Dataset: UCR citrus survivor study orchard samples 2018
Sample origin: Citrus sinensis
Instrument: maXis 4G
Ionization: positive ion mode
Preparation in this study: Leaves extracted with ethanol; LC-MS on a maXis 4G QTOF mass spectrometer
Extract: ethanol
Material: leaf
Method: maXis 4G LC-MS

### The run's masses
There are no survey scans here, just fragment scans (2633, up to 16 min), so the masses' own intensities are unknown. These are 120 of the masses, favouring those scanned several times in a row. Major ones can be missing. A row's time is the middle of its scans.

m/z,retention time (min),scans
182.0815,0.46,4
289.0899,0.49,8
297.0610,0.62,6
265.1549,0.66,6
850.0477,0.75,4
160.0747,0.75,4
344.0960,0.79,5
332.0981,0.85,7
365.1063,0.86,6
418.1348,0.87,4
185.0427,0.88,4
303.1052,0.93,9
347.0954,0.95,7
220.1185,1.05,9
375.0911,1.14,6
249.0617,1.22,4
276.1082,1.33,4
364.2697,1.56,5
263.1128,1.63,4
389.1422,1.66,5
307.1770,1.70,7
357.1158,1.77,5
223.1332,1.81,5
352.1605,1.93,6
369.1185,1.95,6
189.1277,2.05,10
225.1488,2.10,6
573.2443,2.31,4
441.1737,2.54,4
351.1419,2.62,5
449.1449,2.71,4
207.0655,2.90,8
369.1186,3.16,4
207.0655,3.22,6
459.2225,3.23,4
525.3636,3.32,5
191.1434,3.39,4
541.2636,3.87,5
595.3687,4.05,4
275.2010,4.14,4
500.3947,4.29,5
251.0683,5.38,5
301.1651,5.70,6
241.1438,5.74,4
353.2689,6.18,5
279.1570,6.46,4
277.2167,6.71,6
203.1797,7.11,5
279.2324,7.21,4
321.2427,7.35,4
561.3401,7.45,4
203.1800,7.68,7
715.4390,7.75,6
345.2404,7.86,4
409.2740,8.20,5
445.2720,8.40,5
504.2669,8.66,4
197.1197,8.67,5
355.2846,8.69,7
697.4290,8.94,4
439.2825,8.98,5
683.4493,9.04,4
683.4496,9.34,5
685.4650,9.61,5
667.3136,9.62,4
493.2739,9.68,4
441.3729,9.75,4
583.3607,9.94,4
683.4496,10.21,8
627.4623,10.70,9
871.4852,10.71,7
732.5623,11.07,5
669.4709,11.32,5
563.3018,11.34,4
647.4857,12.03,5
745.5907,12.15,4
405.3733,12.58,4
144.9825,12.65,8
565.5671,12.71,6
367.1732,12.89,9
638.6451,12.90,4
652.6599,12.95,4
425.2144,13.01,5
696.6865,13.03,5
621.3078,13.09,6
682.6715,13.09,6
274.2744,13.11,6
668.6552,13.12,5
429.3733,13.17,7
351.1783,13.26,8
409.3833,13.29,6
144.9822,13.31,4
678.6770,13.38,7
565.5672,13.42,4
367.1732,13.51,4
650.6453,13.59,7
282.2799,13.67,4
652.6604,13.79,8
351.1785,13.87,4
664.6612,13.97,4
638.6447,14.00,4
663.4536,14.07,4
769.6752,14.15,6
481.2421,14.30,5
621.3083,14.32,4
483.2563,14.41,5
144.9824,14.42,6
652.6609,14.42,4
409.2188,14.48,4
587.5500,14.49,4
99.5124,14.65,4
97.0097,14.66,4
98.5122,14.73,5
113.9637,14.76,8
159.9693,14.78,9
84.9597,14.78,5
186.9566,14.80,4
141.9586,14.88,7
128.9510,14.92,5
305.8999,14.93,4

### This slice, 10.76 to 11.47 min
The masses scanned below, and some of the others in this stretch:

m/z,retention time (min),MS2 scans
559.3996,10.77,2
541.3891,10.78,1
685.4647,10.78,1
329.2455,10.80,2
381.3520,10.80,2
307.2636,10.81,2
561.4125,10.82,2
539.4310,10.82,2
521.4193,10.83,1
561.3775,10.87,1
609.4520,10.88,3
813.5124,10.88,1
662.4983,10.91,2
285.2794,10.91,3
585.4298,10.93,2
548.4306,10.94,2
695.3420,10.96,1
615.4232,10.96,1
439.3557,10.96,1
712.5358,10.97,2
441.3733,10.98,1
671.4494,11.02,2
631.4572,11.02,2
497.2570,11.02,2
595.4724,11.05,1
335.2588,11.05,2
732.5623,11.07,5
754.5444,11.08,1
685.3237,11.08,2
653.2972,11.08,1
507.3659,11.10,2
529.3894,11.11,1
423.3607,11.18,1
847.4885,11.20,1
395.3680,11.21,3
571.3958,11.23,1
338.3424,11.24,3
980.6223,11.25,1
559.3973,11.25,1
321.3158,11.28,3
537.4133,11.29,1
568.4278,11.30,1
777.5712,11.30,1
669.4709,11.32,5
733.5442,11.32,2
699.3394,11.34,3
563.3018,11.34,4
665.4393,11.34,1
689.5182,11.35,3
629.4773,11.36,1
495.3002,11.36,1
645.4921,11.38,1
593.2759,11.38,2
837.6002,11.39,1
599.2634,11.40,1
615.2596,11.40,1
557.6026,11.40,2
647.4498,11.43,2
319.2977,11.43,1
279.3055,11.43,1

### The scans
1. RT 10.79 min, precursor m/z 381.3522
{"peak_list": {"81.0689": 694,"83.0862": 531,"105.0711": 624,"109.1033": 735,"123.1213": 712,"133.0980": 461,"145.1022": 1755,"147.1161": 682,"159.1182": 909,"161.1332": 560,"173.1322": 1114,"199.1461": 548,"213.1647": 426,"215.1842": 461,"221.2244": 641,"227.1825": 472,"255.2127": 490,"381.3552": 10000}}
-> Fragments with one fitting formula: 173.1322 C13H17+, 161.1332 C12H17+, 83.0862 C6H11+. Formula: undetermined. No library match.

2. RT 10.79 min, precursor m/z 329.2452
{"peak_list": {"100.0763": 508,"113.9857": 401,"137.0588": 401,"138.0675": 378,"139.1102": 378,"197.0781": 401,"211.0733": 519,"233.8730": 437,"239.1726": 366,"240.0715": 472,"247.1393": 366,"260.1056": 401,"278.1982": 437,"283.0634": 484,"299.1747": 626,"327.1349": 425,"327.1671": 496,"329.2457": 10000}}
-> Composition C20H34NaO2+; not identified further. Another ion of the same compound would help confirm this.

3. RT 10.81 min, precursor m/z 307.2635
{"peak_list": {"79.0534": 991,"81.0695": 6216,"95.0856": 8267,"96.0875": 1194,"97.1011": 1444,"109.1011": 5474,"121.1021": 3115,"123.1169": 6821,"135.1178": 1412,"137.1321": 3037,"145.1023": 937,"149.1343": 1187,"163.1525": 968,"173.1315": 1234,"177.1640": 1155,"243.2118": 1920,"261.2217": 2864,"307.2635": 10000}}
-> Ion C20H35O2+, likely [M+H]+ of C20H34O2; structure open. Likely class: Fatty Acyls.
Peak formulas, by exact mass: 307.2635 C20H35O2+ precursor | 261.2217 C18H29O+ (C2H6O lost) | 243.2118 C18H27+ | 177.1640 C13H21+ (C7H14O2 lost) | 137.1321 C10H17+ (C10H18O2 lost) | 135.1178 C10H15+ (C10H20O2 lost) | 123.1169 C9H15+ (C11H20O2 lost) | 121.1021 C9H13+ (C11H22O2 lost) | 109.1011 C8H13+ (C12H22O2 lost) | 97.1011 C7H13+ | 95.0856 C7H11+ | 81.0695 C6H9+ | 79.0534 C6H7+

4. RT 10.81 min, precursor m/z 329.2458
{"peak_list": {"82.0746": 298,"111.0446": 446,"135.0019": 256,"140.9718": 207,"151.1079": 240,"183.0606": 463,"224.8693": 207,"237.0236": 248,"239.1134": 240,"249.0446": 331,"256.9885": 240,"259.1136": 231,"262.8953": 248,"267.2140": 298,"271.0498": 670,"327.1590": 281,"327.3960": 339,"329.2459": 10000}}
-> Elutes with scan 3, and the two masses fit one molecule, C20H34O2, as [M+H]+ there and [M+Na]+ here. So this ion is probably C20H34NaO2+.

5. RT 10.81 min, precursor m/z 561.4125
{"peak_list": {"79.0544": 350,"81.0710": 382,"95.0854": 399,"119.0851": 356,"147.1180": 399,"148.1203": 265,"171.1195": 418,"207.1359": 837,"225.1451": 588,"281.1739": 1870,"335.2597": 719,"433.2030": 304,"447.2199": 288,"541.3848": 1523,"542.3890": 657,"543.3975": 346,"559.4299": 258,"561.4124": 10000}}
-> Tentative composition C32H58NaO6+. Another ion of the same compound would help confirm this.

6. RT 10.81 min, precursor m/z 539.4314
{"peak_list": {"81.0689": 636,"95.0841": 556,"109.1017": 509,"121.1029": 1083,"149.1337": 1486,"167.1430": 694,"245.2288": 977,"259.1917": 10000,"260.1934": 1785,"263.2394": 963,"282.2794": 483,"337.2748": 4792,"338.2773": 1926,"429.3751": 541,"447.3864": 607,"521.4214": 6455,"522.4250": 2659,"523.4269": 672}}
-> Tentative composition C32H59O6+. A better scan would help confirm this.

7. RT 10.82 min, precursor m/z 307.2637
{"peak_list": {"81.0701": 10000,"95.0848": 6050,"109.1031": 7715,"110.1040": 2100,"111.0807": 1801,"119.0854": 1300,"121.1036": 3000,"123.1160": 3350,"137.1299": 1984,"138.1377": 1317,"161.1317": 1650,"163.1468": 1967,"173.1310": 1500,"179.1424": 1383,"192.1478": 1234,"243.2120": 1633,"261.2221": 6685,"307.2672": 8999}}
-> Neutral losses: C2H6O to 261.2221. Fragments with one fitting formula: 119.0854 C9H11+, 111.0807 C7H11O+, 81.0701 C6H9+. Formula: undetermined. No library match.

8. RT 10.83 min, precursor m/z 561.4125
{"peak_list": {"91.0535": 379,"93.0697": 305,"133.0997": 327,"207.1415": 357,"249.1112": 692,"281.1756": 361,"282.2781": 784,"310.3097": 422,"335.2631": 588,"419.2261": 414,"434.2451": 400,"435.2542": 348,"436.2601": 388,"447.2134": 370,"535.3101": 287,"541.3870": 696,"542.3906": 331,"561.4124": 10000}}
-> Tentative composition C32H58NaO6+. Another ion of the same compound would help confirm this.

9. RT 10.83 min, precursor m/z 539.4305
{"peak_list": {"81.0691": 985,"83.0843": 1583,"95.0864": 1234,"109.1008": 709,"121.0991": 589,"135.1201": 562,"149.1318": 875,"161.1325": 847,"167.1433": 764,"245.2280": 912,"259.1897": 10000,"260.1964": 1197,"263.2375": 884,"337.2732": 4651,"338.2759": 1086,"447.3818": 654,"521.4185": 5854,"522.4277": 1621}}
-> Tentative composition C32H59O6+. A better scan would help confirm this.
Peak formulas, by exact mass: 522.4277 C32H58O5+• | 521.4185 C32H57O5+ (H2O lost) | 337.2732 C21H37O3+ | 263.2375 C18H31O+ | 259.1897 C14H27O4+ | 167.1433 C11H19O+ | 161.1325 C12H17+ | 149.1318 C11H17+ | 109.1008 C8H13+ | 95.0864 C7H11+ | 81.0691 C6H9+

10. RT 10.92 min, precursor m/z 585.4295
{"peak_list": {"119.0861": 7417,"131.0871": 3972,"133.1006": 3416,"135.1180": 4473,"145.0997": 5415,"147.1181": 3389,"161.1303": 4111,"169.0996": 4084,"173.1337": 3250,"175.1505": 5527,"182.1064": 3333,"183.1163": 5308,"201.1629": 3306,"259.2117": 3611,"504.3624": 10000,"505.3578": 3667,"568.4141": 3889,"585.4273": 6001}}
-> Fragments with one fitting formula: 119.0861 C9H11+. Formula: undetermined. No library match.

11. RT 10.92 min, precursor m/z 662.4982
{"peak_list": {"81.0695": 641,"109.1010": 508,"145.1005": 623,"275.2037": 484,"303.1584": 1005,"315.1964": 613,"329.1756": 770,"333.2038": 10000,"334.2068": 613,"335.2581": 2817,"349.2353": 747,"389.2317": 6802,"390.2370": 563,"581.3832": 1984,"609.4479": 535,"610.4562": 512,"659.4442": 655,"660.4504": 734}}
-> Fragments with one fitting formula: 109.1010 C8H13+, 81.0695 C6H9+. Formula: undetermined. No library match.

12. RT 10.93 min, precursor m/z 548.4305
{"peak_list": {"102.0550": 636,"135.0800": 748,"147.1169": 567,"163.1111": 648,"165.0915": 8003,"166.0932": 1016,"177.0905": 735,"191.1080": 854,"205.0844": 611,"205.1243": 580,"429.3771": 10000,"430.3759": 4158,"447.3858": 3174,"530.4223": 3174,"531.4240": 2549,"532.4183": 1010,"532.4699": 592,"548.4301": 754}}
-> Ion C33H58NO5+, likely [M+H]+ of C33H57NO5; structure open.

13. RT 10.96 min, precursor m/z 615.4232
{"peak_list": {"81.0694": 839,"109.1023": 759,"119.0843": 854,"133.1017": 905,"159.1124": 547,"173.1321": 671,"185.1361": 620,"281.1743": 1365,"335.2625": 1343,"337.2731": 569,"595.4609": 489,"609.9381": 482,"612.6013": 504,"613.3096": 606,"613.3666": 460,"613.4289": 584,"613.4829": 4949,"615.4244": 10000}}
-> Fragments with one fitting formula: 173.1321 C13H17+, 133.1017 C10H13+, 81.0694 C6H9+. Formula: undetermined. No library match.

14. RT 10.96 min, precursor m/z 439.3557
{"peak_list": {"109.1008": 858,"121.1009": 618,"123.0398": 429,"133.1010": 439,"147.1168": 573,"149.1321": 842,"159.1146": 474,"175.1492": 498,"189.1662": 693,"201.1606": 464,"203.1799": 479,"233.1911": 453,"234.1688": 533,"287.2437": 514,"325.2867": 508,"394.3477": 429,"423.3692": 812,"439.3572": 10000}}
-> Tentative composition C28H48NaO2+.

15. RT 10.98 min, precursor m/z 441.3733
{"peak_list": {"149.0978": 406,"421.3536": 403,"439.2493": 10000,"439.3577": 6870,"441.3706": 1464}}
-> Tentative composition C30H49O2+. The call may need more than this one scan.

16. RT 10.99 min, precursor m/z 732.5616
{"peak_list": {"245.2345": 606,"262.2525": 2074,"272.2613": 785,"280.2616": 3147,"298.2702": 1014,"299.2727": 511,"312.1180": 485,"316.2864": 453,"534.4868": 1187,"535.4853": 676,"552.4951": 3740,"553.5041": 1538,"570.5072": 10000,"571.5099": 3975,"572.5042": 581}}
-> Composition C40H78NO10+; not identified further.

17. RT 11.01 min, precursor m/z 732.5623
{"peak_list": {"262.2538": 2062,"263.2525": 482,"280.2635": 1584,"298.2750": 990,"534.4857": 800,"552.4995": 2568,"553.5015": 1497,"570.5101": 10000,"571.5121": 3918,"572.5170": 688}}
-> Ion C40H78NO10+, likely [M+H]+ of C40H77NO10; structure open. Likely class: Sphingolipids.
Peak formulas, by exact mass: 570.5101 C34H68NO5+ (C6H10O5 lost) | 552.4995 C34H66NO4+ (C6H12O6 lost) | 298.2750 C18H36NO2+ | 280.2635 C18H34NO+ | 262.2538 C18H32N+

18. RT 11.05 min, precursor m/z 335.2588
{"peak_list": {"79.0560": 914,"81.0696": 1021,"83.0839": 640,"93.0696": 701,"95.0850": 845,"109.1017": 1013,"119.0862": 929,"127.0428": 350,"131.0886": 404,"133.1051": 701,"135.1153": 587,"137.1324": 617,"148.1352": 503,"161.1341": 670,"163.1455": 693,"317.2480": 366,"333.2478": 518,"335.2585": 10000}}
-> Composition C21H35O3+; not identified further.

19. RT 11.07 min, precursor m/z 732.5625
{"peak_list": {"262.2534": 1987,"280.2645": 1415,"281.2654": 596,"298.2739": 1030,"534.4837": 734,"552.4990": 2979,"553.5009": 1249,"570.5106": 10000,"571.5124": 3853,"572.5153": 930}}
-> Ion C40H78NO10+, likely [M+H]+ of C40H77NO10; structure open. Likely class: Sphingolipids.
Peak formulas, by exact mass: 570.5106 C34H68NO5+ (C6H10O5 lost) | 552.4990 C34H66NO4+ (C6H12O6 lost) | 298.2739 C18H36NO2+ | 280.2645 C18H34NO+ | 262.2534 C18H32N+

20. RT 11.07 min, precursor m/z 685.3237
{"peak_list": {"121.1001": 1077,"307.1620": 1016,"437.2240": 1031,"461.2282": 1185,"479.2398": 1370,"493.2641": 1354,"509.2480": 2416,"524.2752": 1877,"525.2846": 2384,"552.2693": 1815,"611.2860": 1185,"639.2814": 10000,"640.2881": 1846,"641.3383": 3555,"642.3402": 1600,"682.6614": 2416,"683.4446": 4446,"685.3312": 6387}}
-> Neutral losses: C2H6O to 639.2814. Formula: undetermined. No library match.

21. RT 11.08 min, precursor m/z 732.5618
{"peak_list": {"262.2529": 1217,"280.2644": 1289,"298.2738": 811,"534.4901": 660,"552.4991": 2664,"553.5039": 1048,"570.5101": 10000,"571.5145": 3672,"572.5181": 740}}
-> Ion C40H78NO10+, likely [M+H]+ of C40H77NO10; structure open.
Peak formulas, by exact mass: 570.5101 C34H68NO5+ (C6H10O5 lost) | 552.4991 C34H66NO4+ (C6H12O6 lost) | 534.4901 C34H64NO3+ (C6H14O7 lost) | 298.2738 C18H36NO2+ | 280.2644 C18H34NO+ | 262.2529 C18H32N+

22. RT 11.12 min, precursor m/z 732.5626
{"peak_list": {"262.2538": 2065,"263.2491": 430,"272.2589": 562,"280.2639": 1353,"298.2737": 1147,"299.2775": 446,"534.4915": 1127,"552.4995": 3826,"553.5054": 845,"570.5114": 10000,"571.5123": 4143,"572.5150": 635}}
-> Ion C40H78NO10+, likely [M+H]+ of C40H77NO10; structure open.
Peak formulas, by exact mass: 570.5114 C34H68NO5+ (C6H10O5 lost) | 552.4995 C34H66NO4+ (C6H12O6 lost) | 298.2737 C18H36NO2+ | 280.2639 C18H34NO+ | 272.2589 C16H34NO2+ | 262.2538 C18H32N+

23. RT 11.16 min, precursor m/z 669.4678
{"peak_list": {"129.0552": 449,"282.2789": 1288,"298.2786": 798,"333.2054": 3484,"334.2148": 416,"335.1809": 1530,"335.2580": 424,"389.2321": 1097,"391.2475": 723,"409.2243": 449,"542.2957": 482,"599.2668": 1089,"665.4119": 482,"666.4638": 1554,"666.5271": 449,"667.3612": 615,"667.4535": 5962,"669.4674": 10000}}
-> Fragments with one fitting formula: 129.0552 C6H9O3+. Formula: undetermined. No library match.

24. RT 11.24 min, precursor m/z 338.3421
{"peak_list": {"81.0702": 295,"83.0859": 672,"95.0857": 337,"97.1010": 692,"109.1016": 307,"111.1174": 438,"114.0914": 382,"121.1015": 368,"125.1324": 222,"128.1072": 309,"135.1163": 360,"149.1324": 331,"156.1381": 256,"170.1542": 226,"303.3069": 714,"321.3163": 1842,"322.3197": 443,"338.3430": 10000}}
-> [M+H]+ of FA 22:1 amide, C22H43NO; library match, given at the level the spectrum supports.
Peak formulas, by exact mass: 338.3430 C22H44NO+ precursor | 321.3163 C22H41O+ (NH3 lost) | 170.1542 C10H20NO+ (C12H24 lost) | 156.1381 C9H18NO+ (C13H26 lost) | 149.1324 C11H17+ | 135.1163 C10H15+ | 128.1072 C7H14NO+ | 125.1324 C9H17+ | 121.1015 C9H13+ | 114.0914 C6H12NO+ | 111.1174 C8H15+ | 109.1016 C8H13+ | 97.1010 C7H13+ | 95.0857 C7H11+ | 83.0859 C6H11+ | 81.0702 C6H9+

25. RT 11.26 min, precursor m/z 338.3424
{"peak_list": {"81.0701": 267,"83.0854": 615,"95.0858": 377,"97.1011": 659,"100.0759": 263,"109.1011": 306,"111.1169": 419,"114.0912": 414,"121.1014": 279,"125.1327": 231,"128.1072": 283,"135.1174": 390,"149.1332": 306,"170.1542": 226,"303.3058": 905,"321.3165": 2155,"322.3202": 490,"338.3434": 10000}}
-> FA 22:1 amide, C22H43NO, [M+H]+ (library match).
Peak formulas, by exact mass: 338.3434 C22H44NO+ precursor | 321.3165 C22H41O+ (NH3 lost) | 303.3058 C22H39+ (H2O + NH3 lost) | 170.1542 C10H20NO+ (C12H24 lost) | 149.1332 C11H17+ | 135.1174 C10H15+ | 128.1072 C7H14NO+ | 125.1327 C9H17+ | 121.1014 C9H13+ | 114.0912 C6H12NO+ | 111.1169 C8H15+ | 109.1011 C8H13+ | 100.0759 C5H10NO+ | 97.1011 C7H13+ | 95.0858 C7H11+ | 83.0854 C6H11+ | 81.0701 C6H9+

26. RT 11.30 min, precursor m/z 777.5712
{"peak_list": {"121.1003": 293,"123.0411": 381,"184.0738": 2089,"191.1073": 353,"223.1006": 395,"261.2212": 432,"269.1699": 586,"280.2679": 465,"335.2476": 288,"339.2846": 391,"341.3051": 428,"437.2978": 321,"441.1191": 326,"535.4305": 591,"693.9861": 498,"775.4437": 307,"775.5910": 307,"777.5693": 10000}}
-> Formula: undetermined. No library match.

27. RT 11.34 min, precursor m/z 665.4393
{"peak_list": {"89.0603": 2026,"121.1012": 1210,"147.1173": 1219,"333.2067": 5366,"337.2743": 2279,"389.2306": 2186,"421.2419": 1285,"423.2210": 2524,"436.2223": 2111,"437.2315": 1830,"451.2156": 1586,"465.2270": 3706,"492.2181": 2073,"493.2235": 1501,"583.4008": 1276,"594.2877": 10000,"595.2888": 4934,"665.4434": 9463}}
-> Fragments with one fitting formula: 147.1173 C11H15+, 121.1012 C9H13+, 89.0603 C4H9O2+. Possible markers: 89.0603 (polyethylene glycol unit). Formula: undetermined. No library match.

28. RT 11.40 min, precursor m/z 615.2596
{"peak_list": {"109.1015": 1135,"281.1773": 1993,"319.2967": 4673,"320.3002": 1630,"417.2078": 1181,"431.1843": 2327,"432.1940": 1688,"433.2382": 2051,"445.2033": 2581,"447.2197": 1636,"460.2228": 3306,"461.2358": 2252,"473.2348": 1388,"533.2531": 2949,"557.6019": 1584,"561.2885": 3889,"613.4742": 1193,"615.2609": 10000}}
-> Fragments with one fitting formula: 109.1015 C8H13+. Formula: undetermined. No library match.

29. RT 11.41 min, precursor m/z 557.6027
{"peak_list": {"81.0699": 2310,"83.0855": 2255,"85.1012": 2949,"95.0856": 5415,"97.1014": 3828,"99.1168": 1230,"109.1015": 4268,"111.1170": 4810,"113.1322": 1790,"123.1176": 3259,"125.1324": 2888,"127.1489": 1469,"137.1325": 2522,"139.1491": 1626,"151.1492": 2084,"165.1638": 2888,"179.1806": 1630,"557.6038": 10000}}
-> Tentative composition C40H77+.
Peak formulas, by exact mass: 557.6038 C40H77+ precursor | 165.1638 C12H21+ | 151.1492 C11H19+ | 139.1491 C10H19+ | 137.1325 C10H17+ | 127.1489 C9H19+ | 125.1324 C9H17+ | 123.1176 C9H15+ | 113.1322 C8H17+ | 111.1170 C8H15+ | 109.1015 C8H13+ | 99.1168 C7H15+ | 97.1014 C7H13+ | 95.0856 C7H11+ | 85.1012 C6H13+ | 83.0855 C6H11+ | 81.0699 C6H9+

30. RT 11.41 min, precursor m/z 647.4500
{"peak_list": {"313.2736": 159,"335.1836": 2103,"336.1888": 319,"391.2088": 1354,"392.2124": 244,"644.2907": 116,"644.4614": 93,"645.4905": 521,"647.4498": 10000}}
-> Tentative composition C36H64NaO8+.
Peak formulas, by exact mass: 647.4498 C36H64NaO8+ precursor | 391.2088 C20H32NaO6+ | 335.1836 C17H28NaO5+ | 313.2736 C19H37O3+

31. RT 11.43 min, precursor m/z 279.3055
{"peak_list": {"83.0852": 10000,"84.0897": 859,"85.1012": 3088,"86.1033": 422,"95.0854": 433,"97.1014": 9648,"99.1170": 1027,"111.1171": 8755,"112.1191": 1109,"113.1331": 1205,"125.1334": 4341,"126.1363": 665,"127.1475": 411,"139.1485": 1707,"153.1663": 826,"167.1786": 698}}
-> Composition C20H39+; not identified further.
Peak formulas, by exact mass: 139.1485 C10H19+ (C10H20 lost) | 127.1475 C9H19+ (C11H20 lost) | 125.1334 C9H17+ (C11H22 lost) | 113.1331 C8H17+ (C12H22 lost) | 111.1171 C8H15+ (C12H24 lost) | 99.1170 C7H15+ (C13H24 lost) | 97.1014 C7H13+ (C13H26 lost) | 95.0854 C7H11+ (C13H28 lost) | 85.1012 C6H13+ (C14H26 lost) | 83.0852 C6H11+ (C14H28 lost)

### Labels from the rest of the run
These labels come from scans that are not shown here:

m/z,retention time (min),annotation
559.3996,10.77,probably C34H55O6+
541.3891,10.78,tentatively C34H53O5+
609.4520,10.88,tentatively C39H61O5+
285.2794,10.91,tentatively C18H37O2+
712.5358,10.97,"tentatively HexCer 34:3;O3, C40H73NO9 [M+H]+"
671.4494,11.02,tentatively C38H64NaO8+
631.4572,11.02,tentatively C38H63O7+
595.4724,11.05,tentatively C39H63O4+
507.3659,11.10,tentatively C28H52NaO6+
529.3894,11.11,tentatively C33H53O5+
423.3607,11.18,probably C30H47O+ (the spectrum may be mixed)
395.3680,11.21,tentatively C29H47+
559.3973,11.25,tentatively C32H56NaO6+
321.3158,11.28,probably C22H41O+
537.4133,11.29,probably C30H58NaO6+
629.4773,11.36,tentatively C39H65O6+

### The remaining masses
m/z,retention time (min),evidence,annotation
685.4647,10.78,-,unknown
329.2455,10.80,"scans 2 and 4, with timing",probably [M+Na]+ of the molecule that gives 307.2636 (C20H34O2)
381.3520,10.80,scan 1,unknown
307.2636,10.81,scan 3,probably C20H34O2 [M+H]+
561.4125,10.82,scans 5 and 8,tentatively C32H58NaO6+
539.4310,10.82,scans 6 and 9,tentatively C32H59O6+
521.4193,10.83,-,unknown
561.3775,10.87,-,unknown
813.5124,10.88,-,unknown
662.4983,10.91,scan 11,unknown
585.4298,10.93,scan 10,unknown
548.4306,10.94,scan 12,probably C33H57NO5 [M+H]+
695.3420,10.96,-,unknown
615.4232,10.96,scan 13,unknown
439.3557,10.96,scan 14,tentatively C28H48NaO2+
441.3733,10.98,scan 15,tentatively C30H49O2+
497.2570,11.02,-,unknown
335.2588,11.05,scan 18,probably C21H35O3+
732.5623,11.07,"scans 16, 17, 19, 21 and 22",probably C40H77NO10 [M+H]+
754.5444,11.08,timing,probably [M+Na]+ of the molecule that gives 732.5623 (C40H77NO10)
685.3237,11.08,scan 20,unknown
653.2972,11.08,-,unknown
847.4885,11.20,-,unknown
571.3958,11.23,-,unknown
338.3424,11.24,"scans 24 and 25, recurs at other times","putatively FA 22:1 amide, C22H43NO [M+H]+, usually a lab contaminant (perhaps background, or a peak's tail)"
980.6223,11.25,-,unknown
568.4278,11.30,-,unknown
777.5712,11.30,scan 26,unknown
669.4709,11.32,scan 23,unknown
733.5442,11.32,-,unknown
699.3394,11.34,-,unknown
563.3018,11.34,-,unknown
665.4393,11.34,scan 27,unknown
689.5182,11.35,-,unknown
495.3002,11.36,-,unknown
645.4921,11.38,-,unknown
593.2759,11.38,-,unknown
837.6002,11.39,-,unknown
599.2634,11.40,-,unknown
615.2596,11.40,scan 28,unknown
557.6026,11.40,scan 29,tentatively C40H77+
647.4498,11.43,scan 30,tentatively C36H64NaO8+
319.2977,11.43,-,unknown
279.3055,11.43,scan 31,C20H39+

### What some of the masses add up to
- At 10.81 min, 2 masses probably come from one molecule, C20H34O2: 307.2636 [M+H]+ and 329.2455 [M+Na]+.
- At 11.07 min, 2 masses probably come from one molecule, C40H77NO10: 732.5623 [M+H]+ and 754.5444 [M+Na]+.